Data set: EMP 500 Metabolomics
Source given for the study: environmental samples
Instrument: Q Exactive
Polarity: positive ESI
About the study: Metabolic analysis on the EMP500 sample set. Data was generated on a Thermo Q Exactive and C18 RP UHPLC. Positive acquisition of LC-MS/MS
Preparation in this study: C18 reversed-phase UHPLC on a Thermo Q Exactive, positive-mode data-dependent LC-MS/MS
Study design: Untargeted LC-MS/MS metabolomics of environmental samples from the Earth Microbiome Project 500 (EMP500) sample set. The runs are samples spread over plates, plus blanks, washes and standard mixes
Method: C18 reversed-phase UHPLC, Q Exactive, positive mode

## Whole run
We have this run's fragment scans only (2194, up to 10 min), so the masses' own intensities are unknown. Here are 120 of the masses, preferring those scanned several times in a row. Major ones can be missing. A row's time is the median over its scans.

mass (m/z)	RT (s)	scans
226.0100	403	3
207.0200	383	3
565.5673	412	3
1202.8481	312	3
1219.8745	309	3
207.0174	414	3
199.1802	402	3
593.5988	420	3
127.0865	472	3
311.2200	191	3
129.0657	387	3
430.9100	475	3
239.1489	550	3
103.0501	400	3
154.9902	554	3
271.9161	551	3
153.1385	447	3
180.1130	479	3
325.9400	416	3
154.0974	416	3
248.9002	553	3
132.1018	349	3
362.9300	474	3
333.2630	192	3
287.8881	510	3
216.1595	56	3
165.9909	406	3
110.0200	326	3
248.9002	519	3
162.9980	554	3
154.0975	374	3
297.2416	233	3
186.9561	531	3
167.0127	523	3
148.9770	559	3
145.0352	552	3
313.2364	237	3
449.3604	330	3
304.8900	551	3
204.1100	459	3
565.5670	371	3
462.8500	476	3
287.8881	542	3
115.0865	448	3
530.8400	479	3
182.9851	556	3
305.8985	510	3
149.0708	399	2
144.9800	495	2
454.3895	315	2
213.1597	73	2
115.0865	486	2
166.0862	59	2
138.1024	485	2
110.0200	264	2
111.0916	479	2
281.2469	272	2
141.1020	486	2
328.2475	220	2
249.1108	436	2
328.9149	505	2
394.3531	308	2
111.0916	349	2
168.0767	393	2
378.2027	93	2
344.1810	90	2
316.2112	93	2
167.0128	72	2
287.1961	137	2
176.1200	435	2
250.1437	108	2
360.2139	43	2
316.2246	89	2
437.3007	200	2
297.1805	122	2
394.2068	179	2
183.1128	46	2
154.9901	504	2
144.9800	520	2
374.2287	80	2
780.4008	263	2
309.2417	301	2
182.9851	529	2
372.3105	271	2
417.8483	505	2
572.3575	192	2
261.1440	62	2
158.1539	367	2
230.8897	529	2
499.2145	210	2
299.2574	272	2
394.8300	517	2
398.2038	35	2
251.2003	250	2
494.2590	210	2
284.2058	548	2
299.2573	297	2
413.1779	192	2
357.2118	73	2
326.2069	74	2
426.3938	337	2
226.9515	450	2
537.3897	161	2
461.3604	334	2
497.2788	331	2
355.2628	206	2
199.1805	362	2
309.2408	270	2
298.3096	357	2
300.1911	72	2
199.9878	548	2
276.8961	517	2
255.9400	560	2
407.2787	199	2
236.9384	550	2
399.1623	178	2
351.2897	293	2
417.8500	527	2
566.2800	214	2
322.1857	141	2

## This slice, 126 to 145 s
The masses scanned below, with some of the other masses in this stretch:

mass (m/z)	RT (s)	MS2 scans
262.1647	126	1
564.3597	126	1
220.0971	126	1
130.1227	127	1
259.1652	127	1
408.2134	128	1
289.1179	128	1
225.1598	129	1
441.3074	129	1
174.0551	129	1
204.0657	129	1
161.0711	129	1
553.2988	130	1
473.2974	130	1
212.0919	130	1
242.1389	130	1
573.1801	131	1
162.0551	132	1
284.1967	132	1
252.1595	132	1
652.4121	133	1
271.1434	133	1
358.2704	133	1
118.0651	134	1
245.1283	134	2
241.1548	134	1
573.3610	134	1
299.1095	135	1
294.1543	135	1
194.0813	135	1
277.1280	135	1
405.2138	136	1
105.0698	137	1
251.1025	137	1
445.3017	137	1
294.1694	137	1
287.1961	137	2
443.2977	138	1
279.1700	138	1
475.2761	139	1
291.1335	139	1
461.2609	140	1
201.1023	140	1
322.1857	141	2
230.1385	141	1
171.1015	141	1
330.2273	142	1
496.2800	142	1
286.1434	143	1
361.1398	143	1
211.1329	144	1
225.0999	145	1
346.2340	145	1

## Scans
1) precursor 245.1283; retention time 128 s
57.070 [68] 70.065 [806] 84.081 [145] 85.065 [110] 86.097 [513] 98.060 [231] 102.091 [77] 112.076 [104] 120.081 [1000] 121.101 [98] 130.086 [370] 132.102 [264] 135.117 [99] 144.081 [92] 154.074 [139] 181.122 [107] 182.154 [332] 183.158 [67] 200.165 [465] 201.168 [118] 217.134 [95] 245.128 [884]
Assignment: [M+H]+ of C14H16N2O2; probably cyclo(L-Phe-D-Pro), O=C1NC(Cc2ccccc2)C(=O)N2CCCC12 or a near isomer.
Peak assignments: 57.070: C4H9+; 70.065: C4H8N+; 84.081: C5H10N+; 85.065: C5H9O+; 86.097: C5H12N+; 98.060: C5H8NO+; 102.091: C5H12NO+; 112.076: C6H10NO+; 120.081: C8H10N+; 121.101: C9H13+; 130.086: C6H12NO2+; 135.117: C10H15+; 144.081: C10H10N+; 154.074: C7H10N2O2+•; 217.134: C13H17N2O+ (loss of CO); 245.128: precursor

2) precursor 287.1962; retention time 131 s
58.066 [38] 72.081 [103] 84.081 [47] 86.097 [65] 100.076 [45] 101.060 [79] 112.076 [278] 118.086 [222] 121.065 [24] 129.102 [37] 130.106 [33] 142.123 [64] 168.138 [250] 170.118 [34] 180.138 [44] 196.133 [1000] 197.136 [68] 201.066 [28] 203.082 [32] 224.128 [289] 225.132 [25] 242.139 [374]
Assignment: Ion C14H27N2O4+, likely [M+H]+ of C14H26N2O4; structure open.
Peak assignments: 72.081: C4H10N+; 84.081: C5H10N+; 86.097: C5H12N+; 100.076: C5H10NO+; 101.060: C5H9O2+; 112.076: C6H10NO+; 118.086: C5H12NO2+; 142.123: C8H16NO+; 168.138: C10H18NO+; 180.138: C11H18NO+; 196.133: C11H18NO2+ (loss of C3H9NO2); 224.128: C12H18NO3+; 242.139: C12H20NO4+ (loss of C2H7N)

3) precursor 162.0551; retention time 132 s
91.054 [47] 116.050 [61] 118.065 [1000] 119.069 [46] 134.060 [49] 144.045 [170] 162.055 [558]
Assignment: C9H7NO2, seen as [M+H]+. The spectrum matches Indole-3-carboxylic acid, O=C(O)c1c[nH]c2ccccc12 (MSI level 2).
Peak assignments: 91.054: C7H7+ (loss of C2HNO2); 116.050: C8H6N+ (loss of CH2O2); 118.065: C8H8N+ (loss of CO2); 134.060: C8H8NO+ (loss of CO); 144.045: C9H6NO+ (loss of H2O); 162.055: precursor

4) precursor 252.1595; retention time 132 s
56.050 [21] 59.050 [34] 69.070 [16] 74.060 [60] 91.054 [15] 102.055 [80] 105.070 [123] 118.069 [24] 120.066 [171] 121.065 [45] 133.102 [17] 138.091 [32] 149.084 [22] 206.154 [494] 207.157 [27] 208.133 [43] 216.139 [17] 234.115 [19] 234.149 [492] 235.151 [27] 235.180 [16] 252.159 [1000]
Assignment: Ion C14H22NO3+, likely [M+H]+ of C14H21NO3; structure open.
Structure candidates for C14H21NO3 [M+H]+, most likely first: 10% CC(C)CC(NCCc1ccc(O)cc1)C(=O)O; 6% 8-(5-hydroxy-6-methyl-2-pyridinyl)octanoic acid, Cc1nc(CCCCCCCC(=O)O)ccc1O; 5% 2-[(2-hydroxy-2-phenylethyl)amino]-4-methylpentanoic acid, CC(C)CC(NCC(O)c1ccccc1)C(=O)O; 79% other
Peak assignments: 56.050: C3H6N+; 59.050: C3H7O+; 74.060: C3H8NO+; 102.055: C4H8NO2+; 105.070: C8H9+; 120.066: C4H10NO3+; 121.065: C8H9O+; 138.091: C8H12NO+; 206.154: C13H20NO+ (loss of CH2O2); 208.133: C12H18NO2+ (loss of C2H4O); 234.149: C14H20NO2+ (loss of H2O); 252.159: precursor

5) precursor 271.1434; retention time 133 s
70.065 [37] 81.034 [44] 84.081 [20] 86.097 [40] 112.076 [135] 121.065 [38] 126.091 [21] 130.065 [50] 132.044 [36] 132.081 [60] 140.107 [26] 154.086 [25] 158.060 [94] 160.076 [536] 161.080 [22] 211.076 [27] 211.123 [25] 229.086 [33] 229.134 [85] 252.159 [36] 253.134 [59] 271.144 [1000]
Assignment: Ion C16H19N2O2+, likely [M+H]+ of C16H18N2O2; structure open.
Peak assignments: 70.065: C4H8N+; 81.034: C5H5O+; 86.097: C5H12N+; 112.076: C6H10NO+; 121.065: C8H9O+; 130.065: C9H8N+; 132.044: C8H6NO+; 132.081: C9H10N+; 140.107: C8H14NO+; 154.086: C8H12NO2+; 158.060: C10H8NO+; 160.076: C10H10NO+; 211.076: C14H11O2+ (loss of C2H8N2); 211.123: C14H15N2+ (loss of C2H4O2); 229.134: C14H17N2O+ (loss of C2H2O); 253.134: C16H17N2O+ (loss of H2O); 271.144: precursor

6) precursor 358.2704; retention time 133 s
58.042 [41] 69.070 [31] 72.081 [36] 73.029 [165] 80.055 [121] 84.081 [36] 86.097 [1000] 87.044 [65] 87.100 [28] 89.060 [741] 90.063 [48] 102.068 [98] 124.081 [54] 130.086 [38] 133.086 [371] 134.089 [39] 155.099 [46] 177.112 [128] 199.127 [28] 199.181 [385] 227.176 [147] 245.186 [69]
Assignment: Ion C18H36N3O4+, likely [M+H]+ of C18H35N3O4; structure open. This scan alone may not settle the call.
Structure candidates for C18H35N3O4 [M+H]+, most likely first: 12% Leu-leu-leu, CC(C)CC(N)C(=O)NC(CC(C)C)C(=O)NC(CC(C)C)C(=O)O; 3% Ile-Ile-Ile, CCC(C)C(N)C(=O)NC(C(=O)NC(C(=O)O)C(C)CC)C(C)CC; 85% other
Peak assignments: 73.029: C3H5O2+; 86.097: C5H12N+; 87.044: C4H7O2+; 199.181: C11H23N2O+; 227.176: C12H23N2O2+; 245.186: C12H25N2O3+

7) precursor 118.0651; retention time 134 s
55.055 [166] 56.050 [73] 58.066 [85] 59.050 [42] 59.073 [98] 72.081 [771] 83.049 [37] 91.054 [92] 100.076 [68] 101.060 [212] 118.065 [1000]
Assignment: The ion is C8H8N+. Possibly formed in the source.

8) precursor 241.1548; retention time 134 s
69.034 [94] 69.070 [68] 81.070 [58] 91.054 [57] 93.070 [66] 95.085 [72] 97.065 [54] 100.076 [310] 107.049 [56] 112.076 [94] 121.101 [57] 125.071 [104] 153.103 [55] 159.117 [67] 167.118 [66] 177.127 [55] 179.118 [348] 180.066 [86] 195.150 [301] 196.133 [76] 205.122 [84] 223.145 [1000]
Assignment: Ion C12H21N2O3+, likely [M+H]+ of C12H20N2O3; structure open.
Peak assignments: 69.034: C4H5O+; 69.070: C5H9+; 81.070: C6H9+; 91.054: C7H7+; 93.070: C7H9+; 95.085: C7H11+; 97.065: C6H9O+; 100.076: C5H10NO+; 107.049: C7H7O+; 112.076: C6H10NO+; 121.101: C9H13+; 125.071: C6H9N2O+; 153.103: C8H13N2O+ (loss of C4H8O2); 167.118: C9H15N2O+ (loss of C3H6O2); 179.118: C10H15N2O+ (loss of C2H6O2); 195.150: C11H19N2O+ (loss of CH2O2); 196.133: C11H18NO2+ (loss of CH3NO); 223.145: C12H19N2O2+ (loss of H2O)

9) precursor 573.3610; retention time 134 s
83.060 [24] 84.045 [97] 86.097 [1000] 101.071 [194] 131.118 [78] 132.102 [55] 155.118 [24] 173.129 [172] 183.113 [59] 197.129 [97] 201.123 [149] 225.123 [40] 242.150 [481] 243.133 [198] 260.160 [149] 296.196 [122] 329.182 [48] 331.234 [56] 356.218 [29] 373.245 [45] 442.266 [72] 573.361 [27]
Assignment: Ion C26H49N6O8+, likely [M+H]+ of C26H48N6O8; structure open. Class: Carboxylic acids and derivatives.
Peak assignments: 84.045: C4H6NO+; 86.097: C5H12N+; 101.071: C4H9N2O+; 131.118: C6H15N2O+; 132.102: C6H14NO2+; 173.129: C8H17N2O2+; 183.113: C9H15N2O2+; 197.129: C10H17N2O2+; 201.123: C9H17N2O3+; 242.150: C11H20N3O3+; 243.133: C11H19N2O4+; 260.160: C11H22N3O4+; 296.196: C15H26N3O3+; 329.182: C14H25N4O5+; 331.234: C15H31N4O4+; 373.245: C17H33N4O5+; 442.266: C20H36N5O6+; 573.361: precursor

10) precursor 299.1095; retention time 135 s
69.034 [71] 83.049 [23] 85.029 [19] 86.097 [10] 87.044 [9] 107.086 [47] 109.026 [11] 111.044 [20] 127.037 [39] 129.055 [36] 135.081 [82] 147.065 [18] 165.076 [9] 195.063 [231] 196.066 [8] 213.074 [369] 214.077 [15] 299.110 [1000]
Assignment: Likely 3R-[3R-(3R-Hydroxybutyryloxy)-butyryloxy)buteric acid, CC(O)CC(=O)OC(C)CC(=O)OC(C)CC(=O)O (C12H20O7, [M+Na]+).
Structure candidates for C12H20O7 [M+Na]+, most likely first: 71% 3R-[3R-(3R-Hydroxybutyryloxy)-butyryloxy)buteric acid, CC(O)CC(=O)OC(C)CC(=O)OC(C)CC(=O)O; 29% other
Peak assignments: 69.034: C4H5O+; 83.049: C5H7O+; 85.029: C4H5O2+; 107.086: C8H11+; 111.044: C6H7O2+; 127.037: C4H8NaO3+; 129.055: C6H9O3+; 135.081: C9H11O+; 147.065: C6H11O4+ (*CC(=O)OC(C)CC(=O)O); 195.063: C8H12NaO4+; 213.074: C8H14NaO5+ (loss of C4H6O2); 299.110: precursor

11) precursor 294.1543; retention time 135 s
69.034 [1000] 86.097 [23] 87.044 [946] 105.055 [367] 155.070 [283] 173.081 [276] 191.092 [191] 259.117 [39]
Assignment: Elutes with scan 10, and the two masses fit one molecule, C12H20O7, as [M+Na]+ there and [M+NH4]+ here. Likely 3R-[3R-(3R-Hydroxybutyryloxy)-butyryloxy)buteric acid, CC(O)CC(=O)OC(C)CC(=O)OC(C)CC(=O)O (C12H20O7, [M+NH4]+).
Structure candidates for C12H20O7 [M+NH4]+, most likely first: 71% 3R-[3R-(3R-Hydroxybutyryloxy)-butyryloxy)buteric acid, CC(O)CC(=O)OC(C)CC(=O)OC(C)CC(=O)O; 4% 2-[3-(4-hydroxybutanoyloxy)butanoyloxy]butanoic acid, CCC(OC(=O)CC(C)OC(=O)CCCO)C(=O)O; 25% other
Peak assignments: 69.034: C4H5O+; 87.044: C4H7O2+; 105.055: C4H9O3+; 155.070: C8H11O3+; 173.081: C8H13O4+; 191.092: C8H15O5+

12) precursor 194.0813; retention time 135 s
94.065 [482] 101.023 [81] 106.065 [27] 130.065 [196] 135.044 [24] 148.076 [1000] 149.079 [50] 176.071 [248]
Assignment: [M+H]+ of C10H11NO3; best candidate, uncertain: 4-Anilino-4-oxobutanoic acid, O=C(O)CCC(=O)Nc1ccccc1.
Structure candidates for C10H11NO3 [M+H]+, most likely first: 56% 4-Anilino-4-oxobutanoic acid, O=C(O)CCC(=O)Nc1ccccc1; 44% other
Peak assignments: 94.065: C6H8N+; 101.023: C4H5O3+ (loss of C6H7N); 130.065: C9H8N+ (loss of CH2O2 + H2O); 148.076: C9H10NO+ (loss of CH2O2); 176.071: C10H10NO2+ (loss of H2O)

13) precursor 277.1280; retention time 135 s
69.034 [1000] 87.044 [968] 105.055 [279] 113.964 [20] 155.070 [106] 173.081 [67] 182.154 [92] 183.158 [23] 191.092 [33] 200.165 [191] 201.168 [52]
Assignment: Comes out with scan 10, and the two masses fit one molecule, C12H20O7, as [M+Na]+ there and [M+H]+ here. Likely 3R-[3R-(3R-Hydroxybutyryloxy)-butyryloxy)buteric acid, CC(O)CC(=O)OC(C)CC(=O)OC(C)CC(=O)O (C12H20O7, [M+H]+). Class: Carboxylic acids and derivatives.
Structure candidates for C12H20O7 [M+H]+, most likely first: 75% 3R-[3R-(3R-Hydroxybutyryloxy)-butyryloxy)buteric acid, CC(O)CC(=O)OC(C)CC(=O)OC(C)CC(=O)O; 25% other
Peak assignments: 69.034: C4H5O+; 87.044: C4H7O2+; 105.055: C4H9O3+; 155.070: C8H11O3+; 173.081: C8H13O4+

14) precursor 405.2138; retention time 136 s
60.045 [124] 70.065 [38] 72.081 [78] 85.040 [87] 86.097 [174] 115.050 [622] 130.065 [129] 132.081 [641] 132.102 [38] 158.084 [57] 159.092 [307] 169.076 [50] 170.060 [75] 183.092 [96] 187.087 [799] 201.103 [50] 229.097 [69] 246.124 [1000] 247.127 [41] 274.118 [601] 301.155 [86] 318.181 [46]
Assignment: [M+H]+ of C20H28N4O5; a weak lead is CCC(C)C(NC(=O)C(Cc1c[nH]c2ccccc12)NC(=O)C(N)CO)C(=O)O or something close to it. Class: Carboxylic acids and derivatives.
Structure candidates for C20H28N4O5 [M+H]+, most likely first: 14% CCC(C)C(NC(=O)C(Cc1c[nH]c2ccccc12)NC(=O)C(N)CO)C(=O)O; 10% CC(C)CC(NC(=O)C(Cc1c[nH]c2ccccc12)NC(=O)C(N)CO)C(=O)O; 76% other
Peak assignments: 60.045: C2H6NO+; 72.081: C4H10N+; 85.040: C3H5N2O+; 86.097: C5H12N+; 115.050: C4H7N2O2+; 130.065: C9H8N+; 132.081: C9H10N+; 159.092: C10H11N2+; 169.076: C11H9N2+; 170.060: C11H8NO+; 183.092: C12H11N2+; 187.087: C11H11N2O+; 201.103: C12H13N2O+; 229.097: C13H13N2O2+; 246.124: C13H16N3O2+; 274.118: C14H16N3O3+; 301.155: C17H21N2O3+; 318.181: C17H24N3O3+ (loss of C3H5NO2)

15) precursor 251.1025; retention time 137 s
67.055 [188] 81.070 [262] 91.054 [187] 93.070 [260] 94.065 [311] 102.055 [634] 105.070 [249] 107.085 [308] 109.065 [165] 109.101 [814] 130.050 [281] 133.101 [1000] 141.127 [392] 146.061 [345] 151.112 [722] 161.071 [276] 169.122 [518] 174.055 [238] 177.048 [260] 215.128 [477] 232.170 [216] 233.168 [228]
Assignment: Ion C12H15N2O4+, likely [M+H]+ of C12H14N2O4; structure open. This scan alone may not settle the call.
Structure candidates for C12H14N2O4 [M+H]+, most likely first: 31% methyl 4-(2-aminophenyl)-2-formamido-4-oxobutanoate, COC(=O)C(CC(=O)c1ccccc1N)NC=O; 69% other
Peak assignments: 67.055: C5H7+; 81.070: C6H9+; 91.054: C7H7+; 93.070: C7H9+; 94.065: C6H8N+; 102.055: C4H8NO2+; 105.070: C8H9+; 107.085: C8H11+; 109.065: C7H9O+; 109.101: C8H13+; 130.050: C5H8NO3+; 133.101: C10H13+; 146.061: C9H8NO+; 151.112: C10H15O+ (loss of C2N2O3); 161.071: C9H9N2O+ (loss of C3H6O3); 174.055: C10H8NO2+ (loss of C2H7NO2)

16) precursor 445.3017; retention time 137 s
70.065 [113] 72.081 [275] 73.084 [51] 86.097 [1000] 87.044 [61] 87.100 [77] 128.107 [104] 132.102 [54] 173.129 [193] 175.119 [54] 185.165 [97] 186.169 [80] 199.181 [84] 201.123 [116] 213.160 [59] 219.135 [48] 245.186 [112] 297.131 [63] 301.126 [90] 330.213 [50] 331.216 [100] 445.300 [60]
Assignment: Ion C21H41N4O6+, likely [M+H]+ of C21H40N4O6; structure open.
Peak assignments: 70.065: C4H8N+; 72.081: C4H10N+; 86.097: C5H12N+; 87.044: C4H7O2+; 128.107: C7H14NO+; 132.102: C6H14NO2+; 173.129: C8H17N2O2+; 175.119: C6H15N4O2+; 185.165: C10H21N2O+; 199.181: C11H23N2O+; 201.123: C9H17N2O3+; 213.160: C11H21N2O2+; 219.135: C9H19N2O4+; 245.186: C12H25N2O3+; 331.216: C20H29NO3+•; 445.300: precursor

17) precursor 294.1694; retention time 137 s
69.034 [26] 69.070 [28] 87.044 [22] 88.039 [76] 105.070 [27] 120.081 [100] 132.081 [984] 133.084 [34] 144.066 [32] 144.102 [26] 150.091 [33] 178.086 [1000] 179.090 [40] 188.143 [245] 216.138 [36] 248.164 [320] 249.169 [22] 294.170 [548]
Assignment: The ion is C16H24NO4+.
Peak assignments: 88.039: C3H6NO2+; 120.081: C8H10N+; 132.081: C9H10N+; 178.086: C10H12NO2+; 188.143: C13H18N+; 248.164: C15H22NO2+ (loss of CH2O2); 294.170: precursor

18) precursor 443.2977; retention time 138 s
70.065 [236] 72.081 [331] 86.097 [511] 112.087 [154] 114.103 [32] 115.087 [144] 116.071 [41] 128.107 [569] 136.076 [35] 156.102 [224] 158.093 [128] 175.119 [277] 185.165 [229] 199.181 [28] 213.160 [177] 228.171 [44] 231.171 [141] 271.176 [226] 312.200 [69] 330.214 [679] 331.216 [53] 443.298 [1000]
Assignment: Ion C20H39N6O5+, likely [M+H]+ of C20H38N6O5; structure open.
Peak assignments: 70.065: C4H8N+; 72.081: C4H10N+; 86.097: C5H12N+; 112.087: C5H10N3+; 114.103: C5H12N3+; 115.087: C5H11N2O+; 116.071: C5H10NO2+; 128.107: C7H14NO+; 136.076: C8H10NO+; 156.102: C8H14NO2+; 158.093: C6H12N3O2+; 175.119: C6H15N4O2+; 185.165: C10H21N2O+; 199.181: C11H23N2O+; 213.160: C11H21N2O2+; 228.171: C11H22N3O2+; 231.171: C11H23N2O3+; 271.176: C12H23N4O3+; 330.214: C14H28N5O4+; 443.298: precursor

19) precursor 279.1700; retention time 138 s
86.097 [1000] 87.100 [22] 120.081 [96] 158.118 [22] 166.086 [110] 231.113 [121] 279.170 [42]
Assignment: [M+H]+ of C15H22N2O3; a weak lead is H-Leu-Phe-OH, CC(C)CC(N)C(=O)NC(Cc1ccccc1)C(=O)O or something close to it.
Peak assignments: 86.097: C5H12N+; 120.081: C8H10N+; 166.086: C9H12NO2+; 231.113: C13H15N2O2+; 279.170: precursor

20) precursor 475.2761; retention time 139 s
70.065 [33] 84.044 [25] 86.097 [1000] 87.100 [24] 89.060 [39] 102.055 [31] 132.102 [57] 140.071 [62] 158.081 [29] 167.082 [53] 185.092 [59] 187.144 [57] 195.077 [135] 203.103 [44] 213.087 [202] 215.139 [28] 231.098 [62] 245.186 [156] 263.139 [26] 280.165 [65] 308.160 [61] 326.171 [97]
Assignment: Ion C21H39N4O8+, likely [M+H]+ of C21H38N4O8; structure open.
Peak assignments: 86.097: C5H12N+; 132.102: C6H14NO2+; 140.071: C7H10NO2+; 167.082: C8H11N2O2+; 185.092: C8H13N2O3+; 187.144: C9H19N2O2+; 195.077: C9H11N2O3+; 203.103: C8H15N2O4+; 213.087: C9H13N2O4+; 231.098: C9H15N2O5+; 245.186: C12H25N2O3+; 280.165: C14H22N3O3+; 326.171: C15H24N3O5+

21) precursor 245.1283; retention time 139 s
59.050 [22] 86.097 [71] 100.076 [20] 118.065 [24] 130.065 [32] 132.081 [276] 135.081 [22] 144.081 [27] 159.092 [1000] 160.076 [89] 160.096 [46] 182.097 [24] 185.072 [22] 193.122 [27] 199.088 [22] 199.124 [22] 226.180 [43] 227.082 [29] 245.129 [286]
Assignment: The ion is C14H17N2O2+.
Peak assignments: 86.097: C5H12N+; 132.081: C9H10N+; 159.092: C10H11N2+ (loss of C4H6O2); 160.076: C10H10NO+ (loss of C4H7NO); 245.129: precursor

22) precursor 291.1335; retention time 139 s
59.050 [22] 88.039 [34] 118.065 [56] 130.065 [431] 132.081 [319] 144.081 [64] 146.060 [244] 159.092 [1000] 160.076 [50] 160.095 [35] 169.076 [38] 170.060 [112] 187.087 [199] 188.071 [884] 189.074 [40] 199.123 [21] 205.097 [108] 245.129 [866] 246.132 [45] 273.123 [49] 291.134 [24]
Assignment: Ion C15H19N2O4+, likely [M+H]+ of C15H18N2O4; structure open.
Structure candidates for C15H18N2O4 [M+H]+, most likely first: 8% 3-hydroxybutyroyl tryptophan, CC(O)CC(=O)NC(Cc1c[nH]c2ccccc12)C(=O)O (in silico); 5% 2-(2-hydroxybutanoylamino)-3-(1H-indol-3-yl)propanoic acid, CCC(O)C(=O)NC(Cc1c[nH]c2ccccc12)C(=O)O (in silico); 3% CCC(O)CC(=O)NC(Cc1c[nH]c2c1=CC=C=2)C(=O)O (in silico); 84% other
Peak assignments: 118.065: C8H8N+; 130.065: C9H8N+; 132.081: C9H10N+; 144.081: C10H10N+; 146.060: C9H8NO+; 159.092: C10H11N2+; 160.076: C10H10NO+; 170.060: C11H8NO+; 187.087: C11H11N2O+; 188.071: C11H10NO2+; 205.097: C11H13N2O2+ (loss of C4H6O2); 245.129: C14H17N2O2+ (loss of CH2O2); 273.123: C15H17N2O3+ (loss of H2O); 291.134: precursor

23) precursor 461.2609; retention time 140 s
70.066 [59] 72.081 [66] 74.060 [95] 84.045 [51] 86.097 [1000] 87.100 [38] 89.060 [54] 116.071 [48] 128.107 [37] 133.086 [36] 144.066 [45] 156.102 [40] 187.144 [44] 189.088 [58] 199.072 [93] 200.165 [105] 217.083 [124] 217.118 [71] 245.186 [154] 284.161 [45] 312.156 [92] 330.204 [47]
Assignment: Ion C20H37N4O8+, likely [M+H]+ of C20H36N4O8; structure open. Class: Polypeptides.
Peak assignments: 70.066: C4H8N+; 72.081: C4H10N+; 74.060: C3H8NO+; 84.045: C4H6NO+; 86.097: C5H12N+; 89.060: C4H9O2+; 116.071: C5H10NO2+; 144.066: C6H10NO3+; 156.102: C8H14NO2+; 187.144: C9H19N2O2+; 189.088: C7H13N2O4+; 199.072: C8H11N2O4+; 200.165: C11H22NO2+; 217.083: C8H13N2O5+; 217.118: C9H17N2O4+; 245.186: C12H25N2O3+; 284.161: C13H22N3O4+; 312.156: C14H22N3O5+

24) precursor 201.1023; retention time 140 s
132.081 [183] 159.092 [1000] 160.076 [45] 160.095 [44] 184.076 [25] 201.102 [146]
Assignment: The ion is C12H13N2O+.
Peak assignments: 132.081: C9H10N+ (loss of C3H3NO); 159.092: C10H11N2+ (loss of C2H2O); 160.076: C10H10NO+ (loss of C2H3N); 201.102: precursor

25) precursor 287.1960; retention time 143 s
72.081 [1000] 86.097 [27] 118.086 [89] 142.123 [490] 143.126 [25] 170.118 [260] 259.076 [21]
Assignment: Ion C14H27N2O4+, likely [M+H]+ of C14H26N2O4; structure open.
Structure candidates for C14H26N2O4 [M+H]+, most likely first: 21% CC(C)C(=O)NC(C(=O)NC(C(=O)O)C(C)C)C(C)C; 18% CCCC(=O)NC(C(=O)NC(C(=O)O)C(C)C)C(C)C (in silico); 61% other
Peak assignments: 72.081: C4H10N+; 118.086: C5H12NO2+; 142.123: C8H16NO+; 170.118: C9H16NO2+

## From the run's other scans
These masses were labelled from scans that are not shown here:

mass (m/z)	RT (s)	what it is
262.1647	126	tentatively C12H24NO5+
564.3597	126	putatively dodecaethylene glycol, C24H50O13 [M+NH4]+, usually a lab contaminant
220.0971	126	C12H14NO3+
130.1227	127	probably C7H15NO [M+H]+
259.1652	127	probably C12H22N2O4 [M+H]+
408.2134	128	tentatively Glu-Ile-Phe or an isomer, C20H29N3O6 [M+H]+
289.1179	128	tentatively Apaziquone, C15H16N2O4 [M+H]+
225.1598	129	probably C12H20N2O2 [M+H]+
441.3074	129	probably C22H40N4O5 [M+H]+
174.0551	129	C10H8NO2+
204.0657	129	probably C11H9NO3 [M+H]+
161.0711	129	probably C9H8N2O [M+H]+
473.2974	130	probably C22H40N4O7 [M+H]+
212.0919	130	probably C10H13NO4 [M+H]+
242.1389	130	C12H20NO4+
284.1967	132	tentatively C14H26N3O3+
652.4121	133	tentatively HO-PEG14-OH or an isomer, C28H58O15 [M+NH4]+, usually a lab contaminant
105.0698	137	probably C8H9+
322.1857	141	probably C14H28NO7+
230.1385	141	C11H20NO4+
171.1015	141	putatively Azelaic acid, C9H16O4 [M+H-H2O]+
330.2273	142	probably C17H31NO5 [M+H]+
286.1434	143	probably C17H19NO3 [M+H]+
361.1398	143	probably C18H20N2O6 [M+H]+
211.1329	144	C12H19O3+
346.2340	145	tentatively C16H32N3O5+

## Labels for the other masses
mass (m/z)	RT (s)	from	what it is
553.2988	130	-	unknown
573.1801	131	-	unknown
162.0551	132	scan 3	putatively Indole-3-carboxylic acid, C9H7NO2 [M+H]+
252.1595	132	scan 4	probably C14H21NO3 [M+H]+
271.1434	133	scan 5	probably C16H18N2O2 [M+H]+
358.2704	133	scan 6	probably C18H35N3O4 [M+H]+
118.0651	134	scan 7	probably C8H8N+
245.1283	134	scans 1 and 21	likely cyclo(L-Phe-D-Pro) or an isomer, C14H16N2O2 [M+H]+
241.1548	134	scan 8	probably C12H20N2O3 [M+H]+
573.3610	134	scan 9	probably C26H48N6O8 [M+H]+
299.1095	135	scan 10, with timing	probably [M+Na]+ of the molecule that gives 277.1280 (C12H20O7)
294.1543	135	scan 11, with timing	probably [M+NH4]+ of the molecule that gives 277.1280 (C12H20O7)
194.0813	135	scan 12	tentatively 4-Anilino-4-oxobutanoic acid, C10H11NO3 [M+H]+
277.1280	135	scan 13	likely 3R-[3R-(3R-Hydroxybutyryloxy)-butyryloxy)buteric acid, C12H20O7 [M+H]+
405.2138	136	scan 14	tentatively CCC(C)C(NC(=O)C(Cc1c[nH]c2ccccc12)NC(=O)C(N)CO)C(=O)O or an isomer, C20H28N4O5 [M+H]+
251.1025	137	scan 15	probably C12H14N2O4 [M+H]+
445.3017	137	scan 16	probably C21H40N4O6 [M+H]+
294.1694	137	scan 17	C16H24NO4+
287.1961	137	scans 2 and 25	probably C14H26N2O4 [M+H]+
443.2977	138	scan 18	probably C20H38N6O5 [M+H]+
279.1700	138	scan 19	tentatively H-Leu-Phe-OH or an isomer, C15H22N2O3 [M+H]+
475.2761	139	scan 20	probably C21H38N4O8 [M+H]+
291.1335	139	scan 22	probably C15H18N2O4 [M+H]+
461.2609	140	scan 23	probably C20H36N4O8 [M+H]+
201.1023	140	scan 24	C12H13N2O+
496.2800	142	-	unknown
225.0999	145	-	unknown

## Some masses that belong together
- At 135 s, 3 masses probably come from one molecule, likely 3R-[3R-(3R-Hydroxybutyryloxy)-butyryloxy)buteric acid (C12H20O7): 277.1280 [M+H]+, 299.1095 [M+Na]+ and 294.1543 [M+NH4]+.